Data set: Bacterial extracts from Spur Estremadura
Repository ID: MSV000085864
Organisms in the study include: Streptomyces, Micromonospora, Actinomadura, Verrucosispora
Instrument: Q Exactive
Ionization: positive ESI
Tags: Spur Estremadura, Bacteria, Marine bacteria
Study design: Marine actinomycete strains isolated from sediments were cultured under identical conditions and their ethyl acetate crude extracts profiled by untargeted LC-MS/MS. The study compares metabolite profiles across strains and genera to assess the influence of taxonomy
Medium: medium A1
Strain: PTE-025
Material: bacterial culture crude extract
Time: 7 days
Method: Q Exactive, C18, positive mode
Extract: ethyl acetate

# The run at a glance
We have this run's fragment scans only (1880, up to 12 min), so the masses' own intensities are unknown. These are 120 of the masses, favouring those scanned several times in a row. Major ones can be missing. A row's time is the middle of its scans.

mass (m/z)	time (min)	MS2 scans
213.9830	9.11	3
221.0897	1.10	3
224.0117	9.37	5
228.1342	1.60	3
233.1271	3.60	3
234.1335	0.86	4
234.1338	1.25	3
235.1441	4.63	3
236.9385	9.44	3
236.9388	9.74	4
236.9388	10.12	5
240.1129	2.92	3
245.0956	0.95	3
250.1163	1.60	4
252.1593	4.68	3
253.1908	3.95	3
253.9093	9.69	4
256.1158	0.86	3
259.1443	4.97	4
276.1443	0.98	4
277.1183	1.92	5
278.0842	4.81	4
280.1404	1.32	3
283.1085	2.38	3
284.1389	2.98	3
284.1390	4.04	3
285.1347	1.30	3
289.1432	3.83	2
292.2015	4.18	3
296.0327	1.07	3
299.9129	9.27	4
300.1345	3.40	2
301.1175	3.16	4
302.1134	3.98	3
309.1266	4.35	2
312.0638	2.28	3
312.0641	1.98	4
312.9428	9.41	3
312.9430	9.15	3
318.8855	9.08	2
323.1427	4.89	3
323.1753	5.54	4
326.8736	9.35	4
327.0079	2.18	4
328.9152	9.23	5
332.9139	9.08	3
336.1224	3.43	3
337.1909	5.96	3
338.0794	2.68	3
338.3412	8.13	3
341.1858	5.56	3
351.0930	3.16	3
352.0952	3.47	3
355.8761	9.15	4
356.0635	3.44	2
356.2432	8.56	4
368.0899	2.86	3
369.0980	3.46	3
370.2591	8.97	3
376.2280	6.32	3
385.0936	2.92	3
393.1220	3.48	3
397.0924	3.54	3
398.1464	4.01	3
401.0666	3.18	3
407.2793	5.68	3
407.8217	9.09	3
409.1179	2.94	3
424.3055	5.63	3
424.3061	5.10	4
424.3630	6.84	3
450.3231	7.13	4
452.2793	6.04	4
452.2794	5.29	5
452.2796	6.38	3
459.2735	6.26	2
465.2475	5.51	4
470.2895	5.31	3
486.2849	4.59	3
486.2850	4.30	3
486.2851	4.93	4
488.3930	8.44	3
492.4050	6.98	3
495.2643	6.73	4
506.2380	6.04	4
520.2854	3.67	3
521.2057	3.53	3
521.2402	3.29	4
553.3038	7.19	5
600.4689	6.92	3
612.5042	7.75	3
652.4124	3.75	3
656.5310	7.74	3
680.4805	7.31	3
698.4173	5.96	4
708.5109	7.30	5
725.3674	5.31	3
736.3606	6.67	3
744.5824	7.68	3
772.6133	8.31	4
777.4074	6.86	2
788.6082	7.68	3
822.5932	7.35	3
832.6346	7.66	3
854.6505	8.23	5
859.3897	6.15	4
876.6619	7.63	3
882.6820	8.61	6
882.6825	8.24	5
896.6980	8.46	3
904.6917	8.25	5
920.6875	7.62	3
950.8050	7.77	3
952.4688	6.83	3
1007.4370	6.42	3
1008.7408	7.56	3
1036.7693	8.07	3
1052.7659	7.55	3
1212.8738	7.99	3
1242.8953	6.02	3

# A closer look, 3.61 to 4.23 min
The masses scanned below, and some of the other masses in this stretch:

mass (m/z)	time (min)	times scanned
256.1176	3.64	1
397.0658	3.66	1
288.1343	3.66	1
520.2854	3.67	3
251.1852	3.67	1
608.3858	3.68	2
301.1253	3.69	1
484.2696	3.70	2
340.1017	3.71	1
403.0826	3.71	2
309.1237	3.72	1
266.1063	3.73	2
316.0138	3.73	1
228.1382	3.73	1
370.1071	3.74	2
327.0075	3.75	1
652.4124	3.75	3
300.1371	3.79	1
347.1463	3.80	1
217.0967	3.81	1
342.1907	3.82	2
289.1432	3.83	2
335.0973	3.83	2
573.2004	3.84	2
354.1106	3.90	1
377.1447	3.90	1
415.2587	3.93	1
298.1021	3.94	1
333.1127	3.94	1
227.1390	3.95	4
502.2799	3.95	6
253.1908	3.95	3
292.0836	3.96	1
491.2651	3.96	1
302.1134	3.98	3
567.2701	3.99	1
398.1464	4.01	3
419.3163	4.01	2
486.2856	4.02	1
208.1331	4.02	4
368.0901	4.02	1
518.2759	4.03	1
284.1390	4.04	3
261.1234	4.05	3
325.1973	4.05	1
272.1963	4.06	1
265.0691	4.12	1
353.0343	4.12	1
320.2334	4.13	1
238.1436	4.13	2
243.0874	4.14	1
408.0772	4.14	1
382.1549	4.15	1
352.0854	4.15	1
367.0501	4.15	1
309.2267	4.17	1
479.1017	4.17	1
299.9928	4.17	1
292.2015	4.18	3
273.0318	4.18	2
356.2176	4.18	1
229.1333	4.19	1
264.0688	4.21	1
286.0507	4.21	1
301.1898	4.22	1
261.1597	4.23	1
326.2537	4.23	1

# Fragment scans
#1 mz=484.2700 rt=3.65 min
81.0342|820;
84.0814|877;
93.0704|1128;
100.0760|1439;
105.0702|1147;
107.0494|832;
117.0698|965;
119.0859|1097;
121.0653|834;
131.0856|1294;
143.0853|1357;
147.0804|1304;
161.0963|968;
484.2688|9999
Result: Composition C28H38NO6+; not identified further. Confidence 0.95.
Assigned peaks:
  81.0342: C5H5O+
  84.0814: C5H10N+
  93.0704: C7H9+
  100.0760: C5H10NO+
  105.0702: C8H9+
  107.0494: C7H7O+
  117.0698: C9H9+
  119.0859: C9H11+
  121.0653: C8H9O+
  131.0856: C10H11+
  143.0853: C11H11+
  147.0804: C10H11O+
  161.0963: C11H13O+
  484.2688: C28H38NO6+ precursor

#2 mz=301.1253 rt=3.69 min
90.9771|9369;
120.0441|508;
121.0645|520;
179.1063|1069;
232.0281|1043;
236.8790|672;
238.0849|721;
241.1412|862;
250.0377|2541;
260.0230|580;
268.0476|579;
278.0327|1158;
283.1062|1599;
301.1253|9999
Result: Tentative composition C12H22NaO7+. This ion alone may not settle the call. Much of the strong signal is not assigned to this ion.

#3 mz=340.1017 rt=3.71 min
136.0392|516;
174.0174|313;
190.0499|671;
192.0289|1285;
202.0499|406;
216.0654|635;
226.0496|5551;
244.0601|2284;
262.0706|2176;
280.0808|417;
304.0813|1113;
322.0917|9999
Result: C15H18NO8+ fits the precursor's mass; [M+H]+ of C15H17NO8. Structure not assigned.
Assigned peaks:
  136.0392: C7H6NO2+
  190.0499: C10H8NO3+
  192.0289: C9H6NO4+
  202.0499: C11H8NO3+
  216.0654: C12H10NO3+
  226.0496: C13H8NO3+
  244.0601: C13H10NO4+
  262.0706: C13H12NO5+ (C2H6O3 lost)
  280.0808: C13H14NO6+ (C2H4O2 lost)
  304.0813: C15H14NO6+ (2 H2O lost)
  322.0917: C15H16NO7+ (H2O lost)

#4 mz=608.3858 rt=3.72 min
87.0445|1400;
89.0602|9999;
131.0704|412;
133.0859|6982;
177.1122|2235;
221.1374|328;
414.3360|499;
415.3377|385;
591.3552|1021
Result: Formula C26H54O14, ion [M+NH4]+. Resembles HO-PEG13-OH (OCCOCCOCCOCCOCCOCCOCCOCCOCCOCCOCCOCCOCCO) but not peak for peak; possibly an isomer.
Assigned peaks:
  87.0445: C4H7O2+
  89.0602: C4H9O2+
  133.0859: C6H13O3+
  177.1122: C8H17O4+
  221.1374: C10H21O5+

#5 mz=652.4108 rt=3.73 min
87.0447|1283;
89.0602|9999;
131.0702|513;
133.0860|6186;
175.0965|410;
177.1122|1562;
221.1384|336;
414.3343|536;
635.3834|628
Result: Tentative: HO-PEG14-OH (C28H58O15, [M+NH4]+), OCCOCCOCCOCCOCCOCCOCCOCCOCCOCCOCCOCCOCCOCCO, or a close isomer.
Assigned peaks:
  87.0447: C4H7O2+
  89.0602: C4H9O2+
  131.0702: C6H11O3+
  133.0860: C6H13O3+
  175.0965: C8H15O4+
  177.1122: C8H17O4+
  221.1384: C10H21O5+

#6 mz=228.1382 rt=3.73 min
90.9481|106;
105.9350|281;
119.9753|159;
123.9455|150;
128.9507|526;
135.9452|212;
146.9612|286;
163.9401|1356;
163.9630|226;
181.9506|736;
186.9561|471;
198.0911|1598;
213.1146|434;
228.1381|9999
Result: Likely formula C15H17NO ([M+H]+, ion C15H18NO+).

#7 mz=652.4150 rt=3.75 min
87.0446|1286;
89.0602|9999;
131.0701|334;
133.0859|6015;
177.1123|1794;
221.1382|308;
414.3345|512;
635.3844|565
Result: Level 3: C28H58O15 | [M+NH4]+ | HO-PEG14-OH or isomer | OCCOCCOCCOCCOCCOCCOCCOCCOCCOCCOCCOCCOCCOCCO.
Assigned peaks:
  87.0446: C4H7O2+
  89.0602: C4H9O2+
  131.0701: C6H11O3+
  133.0859: C6H13O3+
  177.1123: C8H17O4+
  221.1382: C10H21O5+

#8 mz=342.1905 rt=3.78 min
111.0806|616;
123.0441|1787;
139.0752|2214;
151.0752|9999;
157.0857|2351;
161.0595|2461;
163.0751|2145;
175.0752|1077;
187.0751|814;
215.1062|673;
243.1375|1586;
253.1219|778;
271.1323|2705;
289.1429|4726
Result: Likely formula C17H24O6 ([M+NH4]+, ion C17H28NO6+). Confidence 0.97.
Assigned peaks:
  111.0806: C7H11O+
  123.0441: C7H7O2+
  139.0752: C8H11O2+
  151.0752: C9H11O2+
  157.0857: C8H13O3+
  161.0595: C10H9O2+
  163.0751: C10H11O2+
  175.0752: C11H11O2+
  187.0751: C12H11O2+
  215.1062: C14H15O2+
  243.1375: C16H19O2+
  253.1219: C17H17O2+
  271.1323: C17H19O3+
  289.1429: C17H21O4+ (2 H2O + NH3 lost)

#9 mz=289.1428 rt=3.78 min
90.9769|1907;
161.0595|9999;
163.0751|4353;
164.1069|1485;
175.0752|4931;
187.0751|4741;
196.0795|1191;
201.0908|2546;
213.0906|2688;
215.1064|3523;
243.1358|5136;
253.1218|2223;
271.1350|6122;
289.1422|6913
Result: Elutes with scan 8, and the two masses fit one molecule, C17H24O6, as [M+NH4]+ there and [M+H-2H2O]+ here. So this ion is probably C17H21O4+.
Assigned peaks:
  161.0595: C10H9O2+
  163.0751: C10H11O2+
  175.0752: C11H11O2+
  187.0751: C12H11O2+
  201.0908: C13H13O2+ (C4H8O2 lost)
  213.0906: C14H13O2+ (C3H8O2 lost)
  215.1064: C14H15O2+ (C3H6O2 lost)
  253.1218: C17H17O2+ (2 H2O lost)
  289.1422: C17H21O4+ precursor

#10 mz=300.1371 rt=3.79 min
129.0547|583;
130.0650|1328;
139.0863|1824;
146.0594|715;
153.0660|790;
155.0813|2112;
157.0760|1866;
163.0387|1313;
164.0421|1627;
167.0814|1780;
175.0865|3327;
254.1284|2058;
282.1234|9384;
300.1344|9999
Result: Likely formula C16H17N3O3 ([M+H]+, ion C16H18N3O3+). Confidence 0.77.
Assigned peaks:
  129.0547: C6H9O3+
  130.0650: C9H8N+
  139.0863: C7H11N2O+
  146.0594: C9H8NO+
  153.0660: C7H9N2O2+
  155.0813: C7H11N2O2+
  157.0760: C10H9N2+
  163.0387: C9H7O3+
  167.0814: C8H11N2O2+
  175.0865: C10H11N2O+
  254.1284: C15H16N3O+ (CH2O2 lost)
  282.1234: C16H16N3O2+ (H2O lost)
  300.1344: C16H18N3O3+ precursor
Ranked candidates for C16H17N3O3 [M+H]+:
  O=C1C2CC3(O)c4ccccc4NC3N2C(=O)C2CCCN12, p=10%
  other, p=90%

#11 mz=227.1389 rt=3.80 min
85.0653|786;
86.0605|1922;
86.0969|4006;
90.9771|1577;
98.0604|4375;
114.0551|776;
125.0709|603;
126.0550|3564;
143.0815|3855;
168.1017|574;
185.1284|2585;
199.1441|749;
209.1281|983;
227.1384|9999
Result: Likely formula C11H18N2O3 ([M+H]+, ion C11H19N2O3+). Confidence 0.87.
Assigned peaks:
  85.0653: C5H9O+
  86.0605: C4H8NO+
  86.0969: C5H12N+
  98.0604: C5H8NO+
  114.0551: C5H8NO2+
  125.0709: C6H9N2O+
  126.0550: C6H8NO2+
  143.0815: C6H11N2O2+ (C5H8O lost)
  168.1017: C9H14NO2+ (C2H5NO lost)
  185.1284: C9H17N2O2+ (C2H2O lost)
  199.1441: C10H19N2O2+ (CO lost)
  209.1281: C11H17N2O2+ (H2O lost)
  227.1384: C11H19N2O3+ precursor

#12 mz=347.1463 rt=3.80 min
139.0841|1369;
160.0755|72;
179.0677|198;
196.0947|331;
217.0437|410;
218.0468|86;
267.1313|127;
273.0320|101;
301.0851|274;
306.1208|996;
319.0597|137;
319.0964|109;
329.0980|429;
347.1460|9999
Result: Elutes with scan 8, and together they fit one molecule, C17H24O6, as [M+NH4]+ there and [M+Na]+ here. So this ion is probably C17H24NaO6+.

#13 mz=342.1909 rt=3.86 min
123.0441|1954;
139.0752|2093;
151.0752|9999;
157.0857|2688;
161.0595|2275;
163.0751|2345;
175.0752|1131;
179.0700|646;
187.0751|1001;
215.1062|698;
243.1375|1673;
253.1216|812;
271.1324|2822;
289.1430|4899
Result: Likely formula C17H24O6 ([M+NH4]+, ion C17H28NO6+). Confidence 0.97.
Assigned peaks:
  123.0441: C7H7O2+
  139.0752: C8H11O2+
  151.0752: C9H11O2+
  157.0857: C8H13O3+
  161.0595: C10H9O2+
  163.0751: C10H11O2+
  175.0752: C11H11O2+
  179.0700: C10H11O3+
  187.0751: C12H11O2+
  215.1062: C14H15O2+
  243.1375: C16H19O2+
  253.1216: C17H17O2+
  271.1324: C17H19O3+
  289.1430: C17H21O4+ (2 H2O + NH3 lost)

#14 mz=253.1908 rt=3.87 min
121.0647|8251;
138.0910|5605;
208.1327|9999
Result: Composition C14H25N2O2+; not identified further. Confidence 1.00.
Assigned peaks:
  121.0647: C8H9O+
  138.0910: C8H12NO+
  208.1327: C12H18NO2+ (C2H7N lost)

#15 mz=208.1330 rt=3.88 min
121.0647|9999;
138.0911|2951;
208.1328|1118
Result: Composition C12H18NO2+; not identified further. Confidence 1.00.
Assigned peaks:
  121.0647: C8H9O+ (C4H9NO lost)
  138.0911: C8H12NO+ (C4H6O lost)
  208.1328: C12H18NO2+ precursor

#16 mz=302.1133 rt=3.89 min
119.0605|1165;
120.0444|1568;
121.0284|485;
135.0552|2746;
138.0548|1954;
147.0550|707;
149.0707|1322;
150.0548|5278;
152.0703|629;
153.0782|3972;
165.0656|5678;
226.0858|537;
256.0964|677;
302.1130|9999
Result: [M+H]+ of C15H15N3O4; a weak lead is Cc1ncc(CO)c(C=NNc2ccc(C(=O)O)cc2)c1O or something close to it. Confidence 0.51. Class: Pyridines and derivatives.
Assigned peaks:
  119.0605: C7H7N2+
  120.0444: C7H6NO+
  121.0284: C7H5O2+
  135.0552: C7H7N2O+
  138.0548: C7H8NO2+
  147.0550: C8H7N2O+
  149.0707: C8H9N2O+
  150.0548: C8H8NO2+
  152.0703: C8H10NO2+
  153.0782: C8H11NO2+•
  165.0656: C8H9N2O2+
  226.0858: C14H12NO2+ (CH4N2O2 lost)
  302.1130: C15H16N3O4+ precursor
Ranked candidates for C15H15N3O4 [M+H]+:
  Cc1ncc(CO)c(C=NNc2ccc(C(=O)O)cc2)c1O, p=33%
  Cc1ncc(CO)c(C=NN=Cc2ccc(O)c(O)c2)c1O, p=10%
  Cc1ncc(CO)c(C=NNC(=O)c2ccc(O)cc2)c1O, p=8%
  other, p=49%

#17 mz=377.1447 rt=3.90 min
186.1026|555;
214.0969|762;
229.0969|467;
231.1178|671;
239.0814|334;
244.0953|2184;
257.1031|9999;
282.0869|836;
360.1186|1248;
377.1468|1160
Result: Likely Riboflavin, Cc1cc2nc3c(=O)[nH]c(=O)nc-3n(CC(O)C(O)C(O)CO)c2cc1C (C17H20N4O6, [M+H]+). Confidence 0.81.
Assigned peaks:
  186.1026: C11H12N3+
  214.0969: C12H12N3O+
  229.0969: C13H13N2O2+
  282.0869: C15H12N3O3+
  360.1186: C17H18N3O6+ (NH3 lost)
  377.1468: C17H21N4O6+ precursor
Ranked candidates for C17H20N4O6 [M+H]+:
  Riboflavin, Cc1cc2nc3c(=O)[nH]c(=O)nc-3n(CC(O)C(O)C(O)CO)c2cc1C, p=81%
  other, p=19%

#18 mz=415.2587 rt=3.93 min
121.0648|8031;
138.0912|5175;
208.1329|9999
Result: Composition C24H35N2O4+; not identified further. Confidence 1.00.
Assigned peaks:
  121.0648: C8H9O+
  138.0912: C8H12NO+
  208.1329: C12H18NO2+

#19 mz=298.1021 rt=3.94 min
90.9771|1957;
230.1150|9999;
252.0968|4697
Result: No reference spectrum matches. Formula candidates: C12H16N3O6+, score 0.17. Losses from the precursor: CH2O2 to 252.0968.

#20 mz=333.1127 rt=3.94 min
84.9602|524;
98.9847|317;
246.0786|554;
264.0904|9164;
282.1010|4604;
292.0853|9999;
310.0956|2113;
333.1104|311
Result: Tentative composition C14H17N6O2S+. This ion alone may not settle the call. Confidence 0.73.
Assigned peaks:
  246.0786: C14H8N5+
  264.0904: C11H14N5OS+ (C3H3NO lost)
  292.0853: C12H14N5O2S+ (C2H3N lost)
  333.1104: C14H17N6O2S+ precursor

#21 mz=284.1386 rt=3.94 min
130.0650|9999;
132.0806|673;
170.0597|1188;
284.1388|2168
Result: Level 2: cyclo(L-Trp-L-Pro) | C16H17N3O2 | [M+H]+ | C12CCCN1C(=O)C(Cc1c[nH]c3ccccc13)NC2=O.
Assigned peaks:
  130.0650: C9H8N+ indolylmethyl (quinolinium)
  132.0806: C9H10N+
  170.0597: C11H8NO+
  284.1388: C16H18N3O2+ precursor

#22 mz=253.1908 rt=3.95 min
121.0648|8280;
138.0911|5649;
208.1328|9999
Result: Composition C14H25N2O2+; not identified further. Confidence 1.00. Class: Phenols.
Assigned peaks:
  121.0648: C8H9O+
  138.0911: C8H12NO+
  208.1328: C12H18NO2+ (C2H7N lost)

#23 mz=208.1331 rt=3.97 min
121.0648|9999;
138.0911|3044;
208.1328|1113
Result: Composition C12H18NO2+; not identified further. Confidence 1.00. Class: Phenols.
Assigned peaks:
  121.0648: C8H9O+ (C4H9NO lost)
  138.0911: C8H12NO+ (C4H6O lost)
  208.1328: C12H18NO2+ precursor

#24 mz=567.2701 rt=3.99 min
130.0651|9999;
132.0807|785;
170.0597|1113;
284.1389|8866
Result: Elutes with scan 21, and together they fit one molecule, C16H17N3O2, as [M+H]+ there and [2M+H]+ here. That would make the ion C32H35N6O4+.
Assigned peaks:
  130.0651: C9H8N+
  132.0807: C9H10N+
  170.0597: C11H8NO+
  284.1389: C16H18N3O2+

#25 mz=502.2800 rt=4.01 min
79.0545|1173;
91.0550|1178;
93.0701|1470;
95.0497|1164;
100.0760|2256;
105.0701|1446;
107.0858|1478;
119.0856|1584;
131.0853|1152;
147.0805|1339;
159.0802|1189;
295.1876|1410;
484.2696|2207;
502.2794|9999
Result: Tentative composition C28H40NO7+. Confidence 0.86.
Assigned peaks:
  79.0545: C6H7+
  91.0550: C7H7+
  93.0701: C7H9+
  95.0497: C6H7O+
  100.0760: C5H10NO+
  105.0701: C8H9+
  107.0858: C8H11+
  119.0856: C9H11+
  131.0853: C10H11+
  147.0805: C10H11O+
  159.0802: C11H11O+
  484.2696: C28H38NO6+ (H2O lost)
  502.2794: C28H40NO7+ precursor

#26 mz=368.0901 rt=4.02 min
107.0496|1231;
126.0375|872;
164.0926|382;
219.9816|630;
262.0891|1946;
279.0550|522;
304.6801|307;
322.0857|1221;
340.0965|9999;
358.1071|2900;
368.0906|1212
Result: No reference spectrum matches. Formula candidates: C16H19FN3O2S2+, score 0.70; C15H18N3O6S+, score 0.30. The first would be C16H18FN3O2S2 as [M+H]+. Under C16H19FN3O2S2+: assigned ions: 340.0965 C15H19FN3OS2+, 322.0857 C15H17FN3S2+, 262.0891 C14H16NO2S+. Losses from the precursor: CO to 340.0965, CH2O2 to 322.0857.

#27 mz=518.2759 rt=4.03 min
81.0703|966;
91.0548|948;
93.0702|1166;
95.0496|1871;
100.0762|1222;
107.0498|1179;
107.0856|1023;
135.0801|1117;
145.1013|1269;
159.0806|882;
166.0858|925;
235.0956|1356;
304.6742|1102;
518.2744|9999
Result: Tentative composition C28H40NO8+. Confidence 0.57.
Assigned peaks:
  81.0703: C6H9+
  91.0548: C7H7+
  93.0702: C7H9+
  95.0496: C6H7O+
  100.0762: C5H10NO+
  107.0498: C7H7O+
  107.0856: C8H11+
  135.0801: C9H11O+
  145.1013: C11H13+
  159.0806: C11H11O+
  166.0858: C9H12NO2+
  235.0956: C13H15O4+
  518.2744: C28H40NO8+ precursor

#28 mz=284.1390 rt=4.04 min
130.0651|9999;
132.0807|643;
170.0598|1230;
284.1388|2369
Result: [M+H]+ of cyclo(L-Trp-L-Pro) (C16H17N3O2); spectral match. O=C1NC(Cc2c[nH]c3ccccc23)C(=O)N2CCCC12 No standard was run, so an isomer is possible.
Assigned peaks:
  130.0651: C9H8N+ indolylmethyl (quinolinium)
  132.0807: C9H10N+
  170.0598: C11H8NO+
  284.1388: C16H18N3O2+ precursor

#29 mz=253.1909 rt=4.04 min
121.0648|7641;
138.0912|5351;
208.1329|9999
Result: Composition C14H25N2O2+; not identified further. Confidence 1.00. Class: Phenols.
Assigned peaks:
  121.0648: C8H9O+
  138.0912: C8H12NO+
  208.1329: C12H18NO2+ (C2H7N lost)

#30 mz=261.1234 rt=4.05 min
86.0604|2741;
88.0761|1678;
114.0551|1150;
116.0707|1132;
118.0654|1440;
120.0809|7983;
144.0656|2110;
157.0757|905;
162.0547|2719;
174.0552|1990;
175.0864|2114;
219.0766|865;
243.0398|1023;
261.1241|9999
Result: Composition C14H17N2O3+; not identified further. Confidence 1.00.
Assigned peaks:
  86.0604: C4H8NO+
  88.0761: C4H10NO+
  114.0551: C5H8NO2+
  116.0707: C5H10NO2+
  118.0654: C8H8N+
  120.0809: C8H10N+
  144.0656: C6H10NO3+
  157.0757: C10H9N2+
  162.0547: C9H8NO2+ (C5H9NO lost)
  174.0552: C10H8NO2+ (C4H9NO lost)
  175.0864: C10H11N2O+ (C4H6O2 lost)
  219.0766: C11H11N2O3+ (C3H6 lost)
  261.1241: C14H17N2O3+ precursor

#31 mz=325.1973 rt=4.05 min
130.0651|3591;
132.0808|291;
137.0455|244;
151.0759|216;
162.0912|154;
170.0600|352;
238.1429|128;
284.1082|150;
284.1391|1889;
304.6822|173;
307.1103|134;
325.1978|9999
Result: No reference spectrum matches. No confident formula.

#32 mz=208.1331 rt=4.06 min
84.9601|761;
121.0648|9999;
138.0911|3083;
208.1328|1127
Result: Composition C12H18NO2+; not identified further. Confidence 1.00. Class: Phenols.
Assigned peaks:
  121.0648: C8H9O+ (C4H9NO lost)
  138.0911: C8H12NO+ (C4H6O lost)
  208.1328: C12H18NO2+ precursor

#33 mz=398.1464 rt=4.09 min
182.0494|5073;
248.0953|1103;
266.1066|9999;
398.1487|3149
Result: Likely 2-Methylthioribosyl-trans-zeatin, CSc1nc(NCC=C(C)CO)c2ncn(C3OC(CO)C(O)C3O)c2n1 (C16H23N5O5S, [M+H]+). Confidence 0.71.
Ranked candidates for C16H23N5O5S [M+H]+:
  2-Methylthioribosyl-trans-zeatin, CSc1nc(NCC=C(C)CO)c2ncn(C3OC(CO)C(O)C3O)c2n1, p=71%
  other, p=29%

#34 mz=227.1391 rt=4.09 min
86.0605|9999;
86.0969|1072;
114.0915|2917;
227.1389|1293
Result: Composition C11H19N2O3+; not identified further. Confidence 0.98. Class: Carboxylic acids and derivatives. A better scan would help confirm this.
Assigned peaks:
  86.0605: C4H8NO+
  86.0969: C5H12N+
  114.0915: C6H12NO+
  227.1389: C11H19N2O3+ precursor

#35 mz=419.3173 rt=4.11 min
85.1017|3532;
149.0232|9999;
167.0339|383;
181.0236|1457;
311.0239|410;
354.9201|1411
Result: [M+H]+ of C26H42O4; a weak lead is Diisononyl phthalate, CC(C)CCCCCCOC(=O)c1ccccc1C(=O)OCCCCCCC(C)C or something close to it. Confidence 0.63. Class: Benzene and substituted derivatives. A better scan would help confirm this.
Assigned peaks:
  85.1017: C6H13+
  149.0232: C8H5O3+

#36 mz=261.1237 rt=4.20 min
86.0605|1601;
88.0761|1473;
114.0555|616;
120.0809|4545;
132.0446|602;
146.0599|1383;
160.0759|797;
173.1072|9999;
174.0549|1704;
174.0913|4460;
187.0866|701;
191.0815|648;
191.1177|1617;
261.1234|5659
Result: Composition C14H17N2O3+; not identified further. Confidence 0.99.
Assigned peaks:
  86.0605: C4H8NO+
  88.0761: C4H10NO+
  114.0555: C5H8NO2+
  120.0809: C8H10N+
  132.0446: C8H6NO+
  146.0599: C9H8NO+
  160.0759: C10H10NO+
  173.1072: C11H13N2+ (C3H4O3 lost)
  174.0549: C10H8NO2+ (C4H9NO lost)
  174.0913: C11H12NO+ (C3H5NO2 lost)
  187.0866: C11H11N2O+ (C3H6O2 lost)
  191.0815: C10H11N2O2+ (C4H6O lost)
  191.1177: C11H15N2O+ (C3H2O2 lost)
  261.1234: C14H17N2O3+ precursor

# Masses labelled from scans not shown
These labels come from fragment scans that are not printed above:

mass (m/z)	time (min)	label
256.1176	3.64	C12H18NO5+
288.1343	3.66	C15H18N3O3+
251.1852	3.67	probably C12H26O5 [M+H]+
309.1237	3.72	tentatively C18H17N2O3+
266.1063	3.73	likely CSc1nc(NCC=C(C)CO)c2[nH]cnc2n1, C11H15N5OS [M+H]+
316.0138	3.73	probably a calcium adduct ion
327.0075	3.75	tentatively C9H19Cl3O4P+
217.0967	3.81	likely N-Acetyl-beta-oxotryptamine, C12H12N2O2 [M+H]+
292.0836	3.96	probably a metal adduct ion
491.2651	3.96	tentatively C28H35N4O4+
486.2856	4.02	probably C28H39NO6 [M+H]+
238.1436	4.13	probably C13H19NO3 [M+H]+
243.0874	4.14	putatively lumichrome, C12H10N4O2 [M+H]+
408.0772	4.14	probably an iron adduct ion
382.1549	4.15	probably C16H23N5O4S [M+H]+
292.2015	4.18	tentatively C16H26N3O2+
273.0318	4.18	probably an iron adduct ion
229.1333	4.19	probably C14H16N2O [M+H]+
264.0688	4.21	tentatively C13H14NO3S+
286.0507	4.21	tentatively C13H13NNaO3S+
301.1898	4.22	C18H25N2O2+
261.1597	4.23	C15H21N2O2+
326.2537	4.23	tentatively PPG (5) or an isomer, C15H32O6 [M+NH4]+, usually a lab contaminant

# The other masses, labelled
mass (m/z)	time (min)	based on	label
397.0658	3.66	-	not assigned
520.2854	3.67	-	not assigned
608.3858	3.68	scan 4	tentatively HO-PEG13-OH or an isomer, C26H54O14 [M+NH4]+, usually a lab contaminant
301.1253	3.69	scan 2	tentatively C12H22NaO7+ (the spectrum may be mixed)
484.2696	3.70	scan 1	C28H38NO6+
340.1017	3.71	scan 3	probably C15H17NO8 [M+H]+
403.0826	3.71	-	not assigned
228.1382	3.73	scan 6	probably C15H17NO [M+H]+
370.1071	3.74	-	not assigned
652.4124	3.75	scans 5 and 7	tentatively HO-PEG14-OH or an isomer, C28H58O15 [M+NH4]+, usually a lab contaminant
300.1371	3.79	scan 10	probably C16H17N3O3 [M+H]+
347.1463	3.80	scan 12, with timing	probably [M+Na]+ of the molecule that gives 342.1907 (C17H24O6)
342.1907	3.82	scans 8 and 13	probably C17H24O6 [M+NH4]+
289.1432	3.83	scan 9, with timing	probably [M+H-2H2O]+ of the molecule that gives 342.1907 (C17H24O6)
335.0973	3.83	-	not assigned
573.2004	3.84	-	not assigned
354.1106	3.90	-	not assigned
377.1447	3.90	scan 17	likely Riboflavin, C17H20N4O6 [M+H]+
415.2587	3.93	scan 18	C24H35N2O4+
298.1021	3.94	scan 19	not assigned
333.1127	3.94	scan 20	tentatively C14H17N6O2S+
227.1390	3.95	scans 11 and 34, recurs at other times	probably C11H18N2O3 [M+H]+ (perhaps background, or a peak's tail)
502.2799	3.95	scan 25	tentatively C28H40NO7+
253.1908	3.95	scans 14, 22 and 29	C14H25N2O2+
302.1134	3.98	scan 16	tentatively Cc1ncc(CO)c(C=NNc2ccc(C(=O)O)cc2)c1O or an isomer, C15H15N3O4 [M+H]+
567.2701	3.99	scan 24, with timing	probably [2M+H]+ of the molecule that gives 284.1390 (putatively cyclo(L-Trp-L-Pro))
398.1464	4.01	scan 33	likely 2-Methylthioribosyl-trans-zeatin, C16H23N5O5S [M+H]+
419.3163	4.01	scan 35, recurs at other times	tentatively Diisononyl phthalate or an isomer, C26H42O4 [M+H]+, usually a lab contaminant (perhaps background, or a peak's tail)
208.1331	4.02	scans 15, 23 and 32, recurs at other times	C12H18NO2+ (perhaps background, or a peak's tail)
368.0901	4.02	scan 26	not assigned
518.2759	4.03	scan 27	tentatively C28H40NO8+
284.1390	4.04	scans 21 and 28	putatively cyclo(L-Trp-L-Pro), C16H17N3O2 [M+H]+
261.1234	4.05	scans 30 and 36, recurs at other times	C14H17N2O3+ (perhaps background, or a peak's tail)
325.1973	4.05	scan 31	not assigned
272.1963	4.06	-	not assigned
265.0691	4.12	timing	probably [M+Na]+ of the molecule that gives 243.0874 (putatively lumichrome)
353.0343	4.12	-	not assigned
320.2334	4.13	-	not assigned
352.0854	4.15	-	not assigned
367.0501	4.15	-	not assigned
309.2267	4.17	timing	probably [M+H]+ of the molecule that gives 326.2537 (tentatively PPG (5) or an isomer), usually a lab contaminant
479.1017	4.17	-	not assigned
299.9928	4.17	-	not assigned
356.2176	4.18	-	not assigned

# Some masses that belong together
- At 3.82 min, 3 masses probably come from one molecule, C17H24O6: 342.1907 [M+NH4]+, 347.1463 [M+Na]+ and 289.1432 [M+H-2H2O]+.
- At 4.04 min, 2 masses probably come from one molecule, putatively cyclo(L-Trp-L-Pro) (C16H17N3O2): 284.1390 [M+H]+ and 567.2701 [2M+H]+.
- At 4.14 min, 2 masses probably come from one molecule, putatively lumichrome (C12H10N4O2): 243.0874 [M+H]+ and 265.0691 [M+Na]+.
- At 4.23 min, 2 masses probably come from one molecule, tentatively PPG (5) or an isomer (C15H32O6), usually a lab contaminant: 326.2537 [M+NH4]+ and 309.2267 [M+H]+.